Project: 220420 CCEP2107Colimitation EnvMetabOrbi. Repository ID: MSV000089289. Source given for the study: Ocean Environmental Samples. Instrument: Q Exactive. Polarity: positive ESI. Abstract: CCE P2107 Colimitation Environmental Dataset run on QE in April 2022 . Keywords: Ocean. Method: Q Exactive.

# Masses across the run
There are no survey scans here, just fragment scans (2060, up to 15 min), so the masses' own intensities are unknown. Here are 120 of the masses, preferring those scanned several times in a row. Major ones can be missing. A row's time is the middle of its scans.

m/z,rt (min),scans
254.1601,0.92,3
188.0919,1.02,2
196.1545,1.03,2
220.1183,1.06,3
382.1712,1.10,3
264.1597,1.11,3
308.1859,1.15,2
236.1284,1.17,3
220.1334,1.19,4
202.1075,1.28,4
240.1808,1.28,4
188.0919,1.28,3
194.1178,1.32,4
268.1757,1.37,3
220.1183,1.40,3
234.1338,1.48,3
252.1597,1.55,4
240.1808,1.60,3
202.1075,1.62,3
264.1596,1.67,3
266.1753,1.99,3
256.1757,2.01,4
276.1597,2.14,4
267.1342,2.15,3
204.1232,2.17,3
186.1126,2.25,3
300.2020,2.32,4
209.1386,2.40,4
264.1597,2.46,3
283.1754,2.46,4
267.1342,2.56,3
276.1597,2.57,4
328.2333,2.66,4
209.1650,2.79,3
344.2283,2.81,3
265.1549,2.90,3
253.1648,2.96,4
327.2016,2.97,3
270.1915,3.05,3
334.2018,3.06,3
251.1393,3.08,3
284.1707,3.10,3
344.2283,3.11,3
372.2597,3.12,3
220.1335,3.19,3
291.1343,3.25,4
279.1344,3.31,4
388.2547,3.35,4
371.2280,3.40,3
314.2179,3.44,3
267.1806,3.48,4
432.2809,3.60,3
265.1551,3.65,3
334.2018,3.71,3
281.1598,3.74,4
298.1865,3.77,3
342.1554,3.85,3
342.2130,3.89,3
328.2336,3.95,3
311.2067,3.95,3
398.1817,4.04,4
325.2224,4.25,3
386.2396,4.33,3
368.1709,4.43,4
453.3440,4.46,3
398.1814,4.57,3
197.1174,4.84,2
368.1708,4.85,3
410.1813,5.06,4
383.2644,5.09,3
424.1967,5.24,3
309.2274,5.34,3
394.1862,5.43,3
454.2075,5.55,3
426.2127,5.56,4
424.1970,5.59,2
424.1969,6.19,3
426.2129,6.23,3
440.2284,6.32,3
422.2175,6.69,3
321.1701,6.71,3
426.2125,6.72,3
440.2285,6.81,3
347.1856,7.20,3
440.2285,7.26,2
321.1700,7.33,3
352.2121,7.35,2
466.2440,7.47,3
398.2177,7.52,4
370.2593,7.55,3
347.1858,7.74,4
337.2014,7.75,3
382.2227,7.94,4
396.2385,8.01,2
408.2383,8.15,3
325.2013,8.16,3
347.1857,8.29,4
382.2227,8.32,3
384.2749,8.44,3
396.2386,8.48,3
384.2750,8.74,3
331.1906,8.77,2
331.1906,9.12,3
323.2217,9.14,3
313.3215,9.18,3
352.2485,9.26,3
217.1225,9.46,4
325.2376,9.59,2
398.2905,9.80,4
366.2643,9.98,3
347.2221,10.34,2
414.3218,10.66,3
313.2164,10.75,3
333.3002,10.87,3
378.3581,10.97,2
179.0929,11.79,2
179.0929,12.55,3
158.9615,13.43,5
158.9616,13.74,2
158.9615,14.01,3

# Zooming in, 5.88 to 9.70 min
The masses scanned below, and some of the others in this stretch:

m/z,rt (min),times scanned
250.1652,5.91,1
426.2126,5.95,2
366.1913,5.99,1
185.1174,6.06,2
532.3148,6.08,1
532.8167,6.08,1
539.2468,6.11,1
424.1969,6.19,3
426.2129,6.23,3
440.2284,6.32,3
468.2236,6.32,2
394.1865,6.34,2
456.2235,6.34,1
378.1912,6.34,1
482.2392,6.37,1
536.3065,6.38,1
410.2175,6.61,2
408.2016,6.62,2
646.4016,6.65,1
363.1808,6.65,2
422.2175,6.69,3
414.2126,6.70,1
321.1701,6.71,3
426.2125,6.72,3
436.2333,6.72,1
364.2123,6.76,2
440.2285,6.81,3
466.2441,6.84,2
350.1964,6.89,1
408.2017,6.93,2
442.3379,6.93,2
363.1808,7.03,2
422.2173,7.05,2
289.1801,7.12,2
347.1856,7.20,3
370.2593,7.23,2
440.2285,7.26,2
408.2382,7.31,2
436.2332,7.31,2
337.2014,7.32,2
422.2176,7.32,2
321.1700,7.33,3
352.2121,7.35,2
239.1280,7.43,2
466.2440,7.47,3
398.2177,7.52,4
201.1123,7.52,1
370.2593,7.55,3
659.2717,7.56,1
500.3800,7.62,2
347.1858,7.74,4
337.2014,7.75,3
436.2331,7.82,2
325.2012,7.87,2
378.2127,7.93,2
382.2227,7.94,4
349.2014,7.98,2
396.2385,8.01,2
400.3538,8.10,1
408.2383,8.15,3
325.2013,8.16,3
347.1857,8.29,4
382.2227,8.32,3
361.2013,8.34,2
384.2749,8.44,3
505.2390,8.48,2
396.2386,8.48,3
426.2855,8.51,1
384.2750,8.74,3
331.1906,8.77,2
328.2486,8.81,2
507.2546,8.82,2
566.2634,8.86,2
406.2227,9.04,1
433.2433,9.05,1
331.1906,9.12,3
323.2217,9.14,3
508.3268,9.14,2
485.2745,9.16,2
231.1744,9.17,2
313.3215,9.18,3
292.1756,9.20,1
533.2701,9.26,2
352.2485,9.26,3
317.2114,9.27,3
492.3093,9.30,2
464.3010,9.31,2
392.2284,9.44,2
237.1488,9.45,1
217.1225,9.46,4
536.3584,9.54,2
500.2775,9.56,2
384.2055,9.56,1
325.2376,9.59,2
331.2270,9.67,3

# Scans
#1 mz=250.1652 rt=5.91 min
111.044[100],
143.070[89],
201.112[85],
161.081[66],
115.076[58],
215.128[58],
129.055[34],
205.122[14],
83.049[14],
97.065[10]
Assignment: C11H24NO5+; most likely C11H20O5 as [M+NH4]+. No structure assigned. Estimated probability 0.94.
Structure candidates for C11H20O5 [M+NH4]+, most likely first: 0.11 7-(4-hydroxybutoxy)-7-oxoheptanoic acid, O=C(O)CCCCCC(=O)OCCCCO | 0.08 6-O-(4-hydroxybutyl) 1-O-methyl hexanedioate, COC(=O)CCCCC(=O)OCCCCO | 0.81 something else
Peak assignments: 215.128 C11H19O4+ loss of H2O + NH3 | 201.112 C10H17O4+ | 161.081 C7H13O4+ loss of C4H11NO | 129.055 C6H9O3+ | 115.076 C6H11O2+ loss of C5H13NO3 | 111.044 C6H7O2+ | 97.065 C6H9O+ | 83.049 C5H7O+

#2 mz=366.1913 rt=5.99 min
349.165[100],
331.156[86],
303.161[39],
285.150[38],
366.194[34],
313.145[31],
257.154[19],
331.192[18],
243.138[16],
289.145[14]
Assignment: C19H28NO6+; most likely C19H24O6 as [M+NH4]+. No structure assigned.

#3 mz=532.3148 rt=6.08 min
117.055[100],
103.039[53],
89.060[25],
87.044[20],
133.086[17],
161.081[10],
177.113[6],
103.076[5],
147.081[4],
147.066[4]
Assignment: Small ions: 161.081 C7H13O4+, 133.086 C6H13O3+, 117.055 C5H9O3+, 103.039 C4H7O3+, 89.060 C4H9O2+, 87.044 C4H7O2+. Commonly read as 133.086 (polyethylene glycol unit), 89.060 (polyethylene glycol unit), though other structures fit. No formula scored well. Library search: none.

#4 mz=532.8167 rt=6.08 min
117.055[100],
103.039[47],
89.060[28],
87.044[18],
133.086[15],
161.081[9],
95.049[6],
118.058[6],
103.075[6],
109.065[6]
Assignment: Small ions: 161.081 C7H13O4+, 133.086 C6H13O3+, 117.055 C5H9O3+, 109.065 C7H9O+, 103.075 C5H11O2+, 103.039 C4H7O3+, 95.049 C6H7O+, 89.060 C4H9O2+, 87.044 C4H7O2+. Commonly read as 89.060 (polyethylene glycol unit), though other structures fit. No formula scored well. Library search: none.

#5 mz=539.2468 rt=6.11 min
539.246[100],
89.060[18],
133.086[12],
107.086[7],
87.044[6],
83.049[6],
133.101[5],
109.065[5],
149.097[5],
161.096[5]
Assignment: C25H40NaO11+; most likely C25H40O11 as [M+Na]+. No structure assigned. Another ion of the same compound would help confirm this. Estimated probability 0.91.
Peak assignments: 539.246 C25H40NaO11+ (precursor) | 161.096 C11H13O+ | 149.097 C10H13O+ | 133.101 C10H13+ | 133.086 C6H13O3+ | 109.065 C7H9O+ | 107.086 C8H11+ | 89.060 C4H9O2+ | 87.044 C4H7O2+ | 83.049 C5H7O+

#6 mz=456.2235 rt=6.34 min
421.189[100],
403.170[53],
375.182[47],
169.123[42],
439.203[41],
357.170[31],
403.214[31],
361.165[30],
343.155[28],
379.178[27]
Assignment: C22H34NO9+; most likely C22H30O9 as [M+NH4]+. No structure assigned. Estimated probability 0.95.
Peak assignments: 375.182 C21H27O6+ | 361.165 C20H25O6+ | 357.170 C21H25O5+ | 343.155 C20H23O5+ | 169.123 C10H17O2+

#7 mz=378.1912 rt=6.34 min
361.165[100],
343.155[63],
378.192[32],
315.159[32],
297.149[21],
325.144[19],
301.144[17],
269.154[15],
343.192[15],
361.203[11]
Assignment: The ion is C20H28NO6+. Estimated probability 1.00.
Peak assignments: 378.192 C20H28NO6+ (precursor) | 361.165 C20H25O6+ loss of NH3 | 343.155 C20H23O5+ loss of H2O + NH3 | 325.144 C20H21O4+ loss of 2 H2O + NH3 | 315.159 C19H23O4+ loss of CH5NO2 | 301.144 C18H21O4+ loss of C2H7NO2 | 297.149 C19H21O3+ | 269.154 C18H21O2+ loss of C2H7NO4

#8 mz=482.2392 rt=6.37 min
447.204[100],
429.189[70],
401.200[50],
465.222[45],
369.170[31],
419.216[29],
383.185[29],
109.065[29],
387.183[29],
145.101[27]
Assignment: The ion is C24H36NO9+. Estimated probability 0.99.
Peak assignments: 419.216 C19H33NO9+• | 383.185 C23H27O5+ | 369.170 C22H25O5+ | 145.101 C11H13+ | 109.065 C7H9O+

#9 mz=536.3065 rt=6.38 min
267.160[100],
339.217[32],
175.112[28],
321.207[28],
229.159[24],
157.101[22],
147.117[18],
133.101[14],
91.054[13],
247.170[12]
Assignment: Ion formula probably C25H46NO11+. This spectrum alone may not be enough to confirm it. Estimated probability 0.69.
Peak assignments: 339.217 C19H31O5+ loss of C6H15NO6 | 267.160 C15H23O4+ | 247.170 C16H23O2+ | 229.159 C16H21O+ | 175.112 C12H15O+ | 157.101 C12H13+ | 147.117 C11H15+ | 133.101 C10H13+ | 91.054 C7H7+

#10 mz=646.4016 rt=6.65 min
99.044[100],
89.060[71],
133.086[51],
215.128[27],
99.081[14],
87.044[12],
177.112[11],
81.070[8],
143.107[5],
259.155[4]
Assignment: C29H60NO14+; most likely C29H56O14 as [M+NH4]+. No structure assigned. Estimated probability 0.97. Likely class: Carboxylic acids and derivatives.
Structure candidates for C29H56O14 [M+NH4]+, most likely first: 0.21 C#CCOCCOCCOCCOCCOCCOCCOCCOCCOCCOCCOCCOCCOCCO | 0.79 something else
Peak assignments: 215.128 C11H19O4+ | 177.112 C8H17O4+ | 143.107 C8H15O2+ | 133.086 C6H13O3+ | 99.081 C6H11O+ | 99.044 C5H7O2+ | 89.060 C4H9O2+ | 87.044 C4H7O2+ | 81.070 C6H9+

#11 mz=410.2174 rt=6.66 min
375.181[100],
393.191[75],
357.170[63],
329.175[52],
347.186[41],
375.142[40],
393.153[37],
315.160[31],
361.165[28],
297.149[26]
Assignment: C21H32NO7+; most likely C21H28O7 as [M+NH4]+. No structure assigned. Estimated probability 0.96.
Peak assignments: 393.191 C21H29O7+ loss of NH3 | 375.181 C21H27O6+ loss of H2O + NH3 | 361.165 C20H25O6+ | 357.170 C21H25O5+ loss of 2 H2O + NH3 | 347.186 C20H27O5+ loss of CH5NO2 | 329.175 C20H25O4+ | 315.160 C19H23O4+ | 297.149 C19H21O3+

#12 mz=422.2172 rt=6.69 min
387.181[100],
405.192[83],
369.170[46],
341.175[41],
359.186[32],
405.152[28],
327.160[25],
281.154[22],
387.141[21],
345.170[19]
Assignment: C22H32NO7+; most likely C22H28O7 as [M+NH4]+. No structure assigned. Estimated probability 0.96.
Peak assignments: 405.192 C22H29O7+ loss of NH3 | 387.181 C22H27O6+ loss of H2O + NH3 | 369.170 C22H25O5+ loss of 2 H2O + NH3 | 359.186 C21H27O5+ loss of CH5NO2 | 345.170 C20H25O5+ loss of C2H7NO2 | 341.175 C21H25O4+ | 327.160 C20H23O4+ | 281.154 C19H21O2+

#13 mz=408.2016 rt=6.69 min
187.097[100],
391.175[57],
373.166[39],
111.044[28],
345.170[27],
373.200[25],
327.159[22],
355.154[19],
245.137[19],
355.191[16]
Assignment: C21H30NO7+; most likely C21H26O7 as [M+NH4]+. No structure assigned. Estimated probability 0.92.
Peak assignments: 391.175 C21H27O7+ loss of NH3 | 373.166 C21H25O6+ loss of H2O + NH3 | 355.154 C21H23O5+ loss of 2 H2O + NH3 | 345.170 C20H25O5+ loss of CH5NO2 | 327.159 C20H23O4+ | 187.097 C9H15O4+ | 111.044 C6H7O2+

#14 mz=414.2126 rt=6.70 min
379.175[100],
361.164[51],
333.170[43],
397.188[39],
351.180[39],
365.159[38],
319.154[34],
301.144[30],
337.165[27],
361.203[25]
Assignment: C20H32NO8+; most likely C20H28O8 as [M+NH4]+. No structure assigned. Estimated probability 0.98.
Peak assignments: 379.175 C20H27O7+ loss of H2O + NH3 | 365.159 C19H25O7+ | 361.164 C20H25O6+ loss of 2 H2O + NH3 | 351.180 C19H27O6+ loss of CH5NO2 | 337.165 C18H25O6+ loss of C2H7NO2 | 333.170 C19H25O5+ | 319.154 C18H23O5+ | 301.144 C18H21O4+

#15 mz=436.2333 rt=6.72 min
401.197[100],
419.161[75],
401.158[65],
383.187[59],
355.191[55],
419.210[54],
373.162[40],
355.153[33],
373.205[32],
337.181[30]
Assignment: C23H34NO7+; most likely C23H30O7 as [M+NH4]+. No structure assigned. Estimated probability 0.88.
Peak assignments: 401.197 C23H29O6+ loss of H2O + NH3 | 355.191 C22H27O4+ | 337.181 C22H25O3+

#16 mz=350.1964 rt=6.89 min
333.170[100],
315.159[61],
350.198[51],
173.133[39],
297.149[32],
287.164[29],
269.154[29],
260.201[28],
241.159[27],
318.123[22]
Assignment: The ion is C19H28NO5+. Estimated probability 0.99.
Peak assignments: 350.198 C19H28NO5+ (precursor) | 333.170 C19H25O5+ loss of NH3 | 315.159 C19H23O4+ loss of H2O + NH3 | 297.149 C19H21O3+ loss of 2 H2O + NH3 | 287.164 C18H23O3+ loss of CH5NO2 | 269.154 C18H21O2+ | 260.201 C17H26NO+ loss of C2H2O4 | 241.159 C17H21O+ loss of C2H7NO4 | 173.133 C13H17+ loss of C6H11NO5

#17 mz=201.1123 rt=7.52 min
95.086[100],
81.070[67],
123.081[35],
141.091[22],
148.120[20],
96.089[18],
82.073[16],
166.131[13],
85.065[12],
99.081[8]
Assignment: C10H17O4+; most likely C10H16O4 as [M+H]+. No structure assigned. Estimated probability 0.81.
Peak assignments: 141.091 C8H13O2+ loss of C2H4O2 | 123.081 C8H11O+ loss of C2H6O3 | 99.081 C6H11O+ loss of C4H6O3 | 95.086 C7H11+ loss of C3H6O4 | 85.065 C5H9O+ loss of C5H8O3 | 81.070 C6H9+ loss of C4H8O4

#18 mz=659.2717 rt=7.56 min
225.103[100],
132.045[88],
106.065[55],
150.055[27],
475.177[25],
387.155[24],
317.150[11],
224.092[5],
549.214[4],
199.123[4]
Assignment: C35H39N4O9+; most likely C35H38N4O9 as [M+H]+. No structure assigned. Estimated probability 0.91. Likely class: Benzene and substituted derivatives.
Structure candidates for C35H38N4O9 [M+H]+, most likely first: 0.20 O=C(Nc1ccc(Cc2ccc(NC(=O)OCC(O)CO)cc2)cc1)Nc1ccc(Cc2ccc(NC(=O)OCC(O)CO)cc2)cc1 (in silico) | 0.80 something else
Peak assignments: 475.177 C28H27O7+ loss of C7H12N4O2 | 387.155 C20H23N2O6+ | 317.150 C17H21N2O4+ | 225.103 C14H13N2O+ | 224.092 C11H14NO4+ | 199.123 C13H15N2+ | 150.055 C8H8NO2+ | 132.045 C8H6NO+ | 106.065 C7H8N+

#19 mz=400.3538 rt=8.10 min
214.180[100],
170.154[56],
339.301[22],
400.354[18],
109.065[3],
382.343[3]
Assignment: C22H46N3O3+; most likely C22H45N3O3 as [M+H]+. No structure assigned. Estimated probability 0.96. Likely class: Fatty Acyls.
Structure candidates for C22H45N3O3 [M+H]+, most likely first: 0.21 CCCCCCCC(=O)NCCN(CCO)CCNC(=O)CCCCCCC | 0.03 CCCCCCCC(=O)NCCNCCN(CCO)C(=O)CCCCCCC (in silico) | 0.76 something else
Peak assignments: 400.354 C22H46N3O3+ (precursor) | 339.301 C20H39N2O2+ loss of C2H7NO | 214.180 C12H24NO2+ loss of C10H22N2O | 170.154 C10H20NO+

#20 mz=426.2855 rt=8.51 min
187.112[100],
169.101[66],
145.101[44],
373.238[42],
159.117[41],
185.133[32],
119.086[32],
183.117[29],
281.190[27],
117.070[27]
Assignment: The ion is C23H40NO6+. Estimated probability 1.00.
Peak assignments: 373.238 C23H33O4+ loss of 2 H2O + NH3 | 281.190 C20H25O+ | 187.112 C13H15O+ | 185.133 C14H17+ | 183.117 C14H15+ | 169.101 C13H13+ | 159.117 C12H15+ | 145.101 C11H13+ | 119.086 C9H11+ | 117.070 C9H9+

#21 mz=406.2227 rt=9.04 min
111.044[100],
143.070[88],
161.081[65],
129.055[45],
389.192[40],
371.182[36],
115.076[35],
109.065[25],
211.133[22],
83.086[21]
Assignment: C22H32NO6+; most likely C22H28O6 as [M+NH4]+. No structure assigned. Estimated probability 0.95.
Peak assignments: 211.133 C12H19O3+ loss of C10H13NO3 | 161.081 C7H13O4+ | 143.070 C7H11O3+ | 129.055 C6H9O3+ | 115.076 C6H11O2+ | 111.044 C6H7O2+ | 109.065 C7H9O+ | 83.086 C6H11+

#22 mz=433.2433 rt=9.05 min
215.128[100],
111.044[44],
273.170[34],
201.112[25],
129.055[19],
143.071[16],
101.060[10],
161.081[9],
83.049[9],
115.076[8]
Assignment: C21H37O9+; most likely C21H36O9 as [M+H]+. No structure assigned. Estimated probability 0.92.
Peak assignments: 273.170 C14H25O5+ loss of C7H12O4 | 215.128 C11H19O4+ | 201.112 C10H17O4+ | 161.081 C7H13O4+ | 143.071 C7H11O3+ | 129.055 C6H9O3+ | 115.076 C6H11O2+ | 111.044 C6H7O2+ | 101.060 C5H9O2+ | 83.049 C5H7O+

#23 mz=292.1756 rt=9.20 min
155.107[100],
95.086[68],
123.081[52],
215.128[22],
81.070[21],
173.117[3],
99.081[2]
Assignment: The ion is C13H26NO6+. Estimated probability 1.00.
Peak assignments: 215.128 C11H19O4+ loss of C2H7NO2 | 155.107 C9H15O2+ loss of C4H11NO4 | 123.081 C8H11O+ | 95.086 C7H11+ loss of C6H15NO6 | 81.070 C6H9+

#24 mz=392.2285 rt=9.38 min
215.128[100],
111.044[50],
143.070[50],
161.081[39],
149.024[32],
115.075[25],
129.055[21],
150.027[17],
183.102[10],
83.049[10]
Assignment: C18H34NO8+; most likely C18H30O8 as [M+NH4]+. No structure assigned. Estimated probability 1.00.
Peak assignments: 215.128 C11H19O4+ loss of C7H15NO4 | 183.102 C10H15O3+ | 161.081 C7H13O4+ | 149.024 C8H5O3+ | 143.070 C7H11O3+ | 129.055 C6H9O3+ | 115.075 C6H11O2+ | 111.044 C6H7O2+ | 83.049 C5H7O+

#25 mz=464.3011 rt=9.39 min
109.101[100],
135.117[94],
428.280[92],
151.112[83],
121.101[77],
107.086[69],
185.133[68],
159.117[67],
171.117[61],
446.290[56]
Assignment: The ion is C26H42NO6+. Estimated probability 1.00.
Peak assignments: 446.290 C26H40NO5+ loss of H2O | 428.280 C26H38NO4+ loss of 2 H2O | 185.133 C14H17+ | 171.117 C13H15+ | 159.117 C12H15+ | 151.112 C10H15O+ | 135.117 C10H15+ | 121.101 C9H13+ | 109.101 C8H13+ | 107.086 C8H11+

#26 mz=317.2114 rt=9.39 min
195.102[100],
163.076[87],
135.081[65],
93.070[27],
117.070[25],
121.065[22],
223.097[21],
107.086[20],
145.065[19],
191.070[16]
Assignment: The ion is C20H29O3+. Estimated probability 1.00.
Peak assignments: 195.102 C11H15O3+ loss of C9H14 | 191.070 C11H11O3+ loss of C9H18 | 163.076 C10H11O2+ loss of C10H18O | 145.065 C10H9O+ loss of C10H20O2 | 135.081 C9H11O+ loss of C11H18O2 | 121.065 C8H9O+ loss of C12H20O2 | 117.070 C9H9+ | 107.086 C8H11+ | 93.070 C7H9+

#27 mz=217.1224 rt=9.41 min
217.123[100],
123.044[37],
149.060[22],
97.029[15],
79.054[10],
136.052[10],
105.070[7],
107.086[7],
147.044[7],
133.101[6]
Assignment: The ion is C14H17O2+. Estimated probability 1.00.
Peak assignments: 217.123 C14H17O2+ (precursor) | 149.060 C9H9O2+ loss of C5H8 | 147.044 C9H7O2+ loss of C5H10 | 136.052 C8H8O2+• | 133.101 C10H13+ loss of C4H4O2 | 123.044 C7H7O2+ loss of C7H10 | 107.086 C8H11+ loss of C6H6O2 | 105.070 C8H9+ loss of C6H8O2 | 97.029 C5H5O2+ loss of C9H12 | 79.054 C6H7+ loss of C8H10O2

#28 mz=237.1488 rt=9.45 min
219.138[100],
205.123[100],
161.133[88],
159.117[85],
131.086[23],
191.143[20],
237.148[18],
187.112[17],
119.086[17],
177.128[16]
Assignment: C14H21O3+; most likely C14H20O3 as [M+H]+. No structure assigned. Estimated probability 0.90.
Peak assignments: 237.148 C14H21O3+ (precursor) | 219.138 C14H19O2+ loss of H2O | 205.123 C13H17O2+ loss of CH4O | 191.143 C13H19O+ loss of CH2O2 | 187.112 C13H15O+ | 177.128 C12H17O+ loss of C2H4O2 | 161.133 C12H17+ loss of C2H4O3 | 159.117 C12H15+ loss of C2H6O3 | 131.086 C10H11+ loss of C4H10O3 | 119.086 C9H11+ loss of C5H10O3

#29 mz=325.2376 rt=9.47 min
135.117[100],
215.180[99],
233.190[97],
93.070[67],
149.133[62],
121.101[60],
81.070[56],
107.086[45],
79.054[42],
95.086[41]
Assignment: The ion is C19H33O4+. Estimated probability 1.00.
Peak assignments: 233.190 C16H25O+ loss of C3H8O3 | 215.180 C16H23+ | 149.133 C11H17+ loss of C8H16O4 | 135.117 C10H15+ loss of C9H18O4 | 121.101 C9H13+ | 107.086 C8H11+ | 95.086 C7H11+ | 93.070 C7H9+ | 81.070 C6H9+ | 79.054 C6H7+

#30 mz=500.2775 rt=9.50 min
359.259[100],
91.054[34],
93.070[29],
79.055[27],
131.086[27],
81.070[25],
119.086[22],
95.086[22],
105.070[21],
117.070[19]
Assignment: Fragments are those of a lysophosphatidylethanolamine. Mass fits LPE 20:5, C25H42NO7P, as [M+H]+. Double-bond position and branching are not determined.
Peak assignments: 359.259 C23H35O3+ loss of C2H8NO4P | 131.086 C10H11+ | 119.086 C9H11+ | 117.070 C9H9+ | 105.070 C8H9+ | 95.086 C7H11+ | 93.070 C7H9+ | 91.054 C7H7+ | 81.070 C6H9+ | 79.055 C6H7+

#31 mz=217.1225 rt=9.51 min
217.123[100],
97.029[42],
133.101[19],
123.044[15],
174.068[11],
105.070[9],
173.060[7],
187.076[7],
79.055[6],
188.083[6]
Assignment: The ion is C14H17O2+. Estimated probability 1.00.
Peak assignments: 217.123 C14H17O2+ (precursor) | 188.083 C12H12O2+• | 187.076 C12H11O2+ loss of C2H6 | 174.068 C11H10O2+• | 173.060 C11H9O2+ loss of C3H8 | 133.101 C10H13+ loss of C4H4O2 | 123.044 C7H7O2+ loss of C7H10 | 105.070 C8H9+ loss of C6H8O2 | 97.029 C5H5O2+ loss of C9H12 | 79.055 C6H7+ loss of C8H10O2

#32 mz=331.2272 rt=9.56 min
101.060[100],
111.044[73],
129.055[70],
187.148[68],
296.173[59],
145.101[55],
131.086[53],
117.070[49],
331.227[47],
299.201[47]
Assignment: The ion is C21H31O3+. Estimated probability 1.00.
Peak assignments: 331.227 C21H31O3+ (precursor) | 299.201 C20H27O2+ loss of CH4O | 187.148 C14H19+ loss of C7H12O3 | 145.101 C11H13+ loss of C10H18O3 | 131.086 C10H11+ | 129.055 C6H9O3+ | 117.070 C9H9+ | 111.044 C6H7O2+ | 101.060 C5H9O2+

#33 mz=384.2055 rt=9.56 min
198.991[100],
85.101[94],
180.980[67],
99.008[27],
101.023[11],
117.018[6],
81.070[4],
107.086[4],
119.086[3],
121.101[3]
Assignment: C16H34NO7S+; most likely C16H30O7S as [M+NH4]+. No structure assigned. Estimated probability 0.97. Likely class: Fatty Acyls.
Structure candidates for C16H30O7S [M+NH4]+, most likely first: 0.06 1,4-di(hexan-2-yloxy)-1,4-dioxobutane-2-sulfonic acid, CCCCC(C)OC(=O)CC(C(=O)OC(C)CCCC)S(=O)(=O)O | 0.05 CC(C)CC(C)OC(=O)CC(C(=O)OC(C)CC(C)C)S(=O)(=O)O | 0.04 1,4-bis(2-ethylbutoxy)-1,4-dioxobutane-2-sulfonic acid, CCC(CC)COC(=O)CC(C(=O)OCC(CC)CC)S(=O)(=O)O | 0.03 1,4-dihexoxy-1,4-dioxobutane-2-sulfonic acid, CCCCCCOC(=O)CC(C(=O)OCCCCCC)S(=O)(=O)O | 0.03 CC(OC(=O)CC(C(=O)OC(C)C(C)(C)C)S(=O)(=O)O)C(C)(C)C | 0.79 something else
Peak assignments: 198.991 C4H7O7S+ loss of C12H27N | 180.980 C4H5O6S+ | 117.018 C4H5O4+ | 101.023 C4H5O3+ | 99.008 C4H3O3+ | 85.101 C6H13+ | 81.070 C6H9+

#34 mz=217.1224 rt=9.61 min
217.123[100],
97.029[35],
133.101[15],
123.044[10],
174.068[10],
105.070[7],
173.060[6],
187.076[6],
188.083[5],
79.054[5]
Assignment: The ion is C14H17O2+. Estimated probability 1.00.
Peak assignments: 217.123 C14H17O2+ (precursor) | 188.083 C12H12O2+• | 187.076 C12H11O2+ loss of C2H6 | 174.068 C11H10O2+• | 173.060 C11H9O2+ loss of C3H8 | 133.101 C10H13+ loss of C4H4O2 | 123.044 C7H7O2+ loss of C7H10 | 105.070 C8H9+ loss of C6H8O2 | 97.029 C5H5O2+ loss of C9H12 | 79.054 C6H7+ loss of C8H10O2

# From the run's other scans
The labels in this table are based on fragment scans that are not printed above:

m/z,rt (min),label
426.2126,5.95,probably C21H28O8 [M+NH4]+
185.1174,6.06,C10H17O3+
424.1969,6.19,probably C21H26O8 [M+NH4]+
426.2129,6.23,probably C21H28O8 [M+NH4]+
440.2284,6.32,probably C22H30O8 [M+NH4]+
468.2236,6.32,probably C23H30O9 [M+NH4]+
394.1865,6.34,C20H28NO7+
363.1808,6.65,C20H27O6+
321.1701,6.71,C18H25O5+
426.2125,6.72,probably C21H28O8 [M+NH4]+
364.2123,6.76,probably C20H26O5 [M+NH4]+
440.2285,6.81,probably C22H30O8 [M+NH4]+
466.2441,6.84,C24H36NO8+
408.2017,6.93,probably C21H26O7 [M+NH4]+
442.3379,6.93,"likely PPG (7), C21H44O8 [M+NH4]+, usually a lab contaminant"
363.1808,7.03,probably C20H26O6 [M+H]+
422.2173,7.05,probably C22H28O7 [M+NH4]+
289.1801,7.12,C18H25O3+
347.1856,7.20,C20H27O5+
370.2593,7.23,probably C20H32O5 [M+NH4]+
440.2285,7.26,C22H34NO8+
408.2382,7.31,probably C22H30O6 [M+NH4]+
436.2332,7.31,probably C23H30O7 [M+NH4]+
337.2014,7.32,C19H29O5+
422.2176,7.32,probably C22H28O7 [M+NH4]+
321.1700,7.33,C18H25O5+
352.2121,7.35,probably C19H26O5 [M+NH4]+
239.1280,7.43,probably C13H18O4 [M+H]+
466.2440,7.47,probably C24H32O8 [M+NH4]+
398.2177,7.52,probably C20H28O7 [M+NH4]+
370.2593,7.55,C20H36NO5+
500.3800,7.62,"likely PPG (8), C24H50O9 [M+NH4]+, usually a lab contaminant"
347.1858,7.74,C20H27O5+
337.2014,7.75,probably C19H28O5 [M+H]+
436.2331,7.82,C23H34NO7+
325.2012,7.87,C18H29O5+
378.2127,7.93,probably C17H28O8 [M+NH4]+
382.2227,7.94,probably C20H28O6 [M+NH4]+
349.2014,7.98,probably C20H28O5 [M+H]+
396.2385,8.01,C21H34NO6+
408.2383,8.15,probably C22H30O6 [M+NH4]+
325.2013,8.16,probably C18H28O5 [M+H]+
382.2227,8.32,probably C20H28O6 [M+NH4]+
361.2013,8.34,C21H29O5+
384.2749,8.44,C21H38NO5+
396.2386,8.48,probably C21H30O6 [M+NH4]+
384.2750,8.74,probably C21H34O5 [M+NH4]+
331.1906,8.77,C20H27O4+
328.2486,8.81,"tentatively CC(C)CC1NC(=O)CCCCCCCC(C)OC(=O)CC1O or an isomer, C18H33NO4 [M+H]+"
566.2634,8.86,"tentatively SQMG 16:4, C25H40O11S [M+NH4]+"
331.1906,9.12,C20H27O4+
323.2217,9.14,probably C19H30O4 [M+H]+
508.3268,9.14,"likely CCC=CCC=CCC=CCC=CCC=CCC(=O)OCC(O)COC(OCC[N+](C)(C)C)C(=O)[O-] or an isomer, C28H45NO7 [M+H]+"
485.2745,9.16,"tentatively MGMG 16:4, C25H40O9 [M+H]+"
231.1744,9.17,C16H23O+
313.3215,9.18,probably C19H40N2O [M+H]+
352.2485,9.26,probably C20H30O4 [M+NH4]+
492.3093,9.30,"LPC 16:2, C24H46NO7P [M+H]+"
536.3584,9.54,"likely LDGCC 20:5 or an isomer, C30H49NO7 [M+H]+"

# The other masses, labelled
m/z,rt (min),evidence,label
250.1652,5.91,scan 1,probably C11H20O5 [M+NH4]+
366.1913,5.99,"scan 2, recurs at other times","probably C19H24O6 [M+NH4]+ (perhaps background, or a peak's tail)"
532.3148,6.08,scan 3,unlabelled
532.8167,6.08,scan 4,unlabelled
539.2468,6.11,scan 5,probably C25H40O11 [M+Na]+
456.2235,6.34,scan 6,probably C22H30O9 [M+NH4]+
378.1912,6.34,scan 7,C20H28NO6+
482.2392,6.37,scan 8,C24H36NO9+
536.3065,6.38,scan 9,tentatively C25H46NO11+
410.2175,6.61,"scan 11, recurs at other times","probably C21H28O7 [M+NH4]+ (perhaps background, or a peak's tail)"
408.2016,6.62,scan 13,probably C21H26O7 [M+NH4]+
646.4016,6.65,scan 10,probably C29H56O14 [M+NH4]+
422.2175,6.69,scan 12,probably C22H28O7 [M+NH4]+
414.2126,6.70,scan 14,probably C20H28O8 [M+NH4]+
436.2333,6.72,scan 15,probably C23H30O7 [M+NH4]+
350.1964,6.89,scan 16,C19H28NO5+
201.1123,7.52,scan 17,probably C10H16O4 [M+H]+
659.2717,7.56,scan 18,probably C35H38N4O9 [M+H]+
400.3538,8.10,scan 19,probably C22H45N3O3 [M+H]+
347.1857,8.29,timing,probably [M+H-H2O]+ of the molecule that gives 382.2227 (C20H28O6)
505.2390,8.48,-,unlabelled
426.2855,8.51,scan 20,C23H40NO6+
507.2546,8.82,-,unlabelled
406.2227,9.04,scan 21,probably C22H28O6 [M+NH4]+
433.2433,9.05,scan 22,probably C21H36O9 [M+H]+
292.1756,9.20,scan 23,C13H26NO6+
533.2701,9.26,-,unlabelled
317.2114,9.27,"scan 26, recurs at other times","C20H29O3+ (perhaps background, or a peak's tail)"
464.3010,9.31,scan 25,C26H42NO6+
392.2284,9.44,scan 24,probably C18H30O8 [M+NH4]+
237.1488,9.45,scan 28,probably C14H20O3 [M+H]+
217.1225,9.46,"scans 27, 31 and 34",C14H17O2+
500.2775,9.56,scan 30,"LPE 20:5, C25H42NO7P [M+H]+"
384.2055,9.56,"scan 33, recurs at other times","probably C16H30O7S [M+NH4]+ (perhaps background, or a peak's tail)"
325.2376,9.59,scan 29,C19H33O4+
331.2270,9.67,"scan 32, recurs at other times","C21H31O3+ (perhaps background, or a peak's tail)"

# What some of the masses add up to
- At 8.32 min, 2 masses probably come from one molecule, C20H28O6: 382.2227 [M+NH4]+ and 347.1857 [M+H-H2O]+.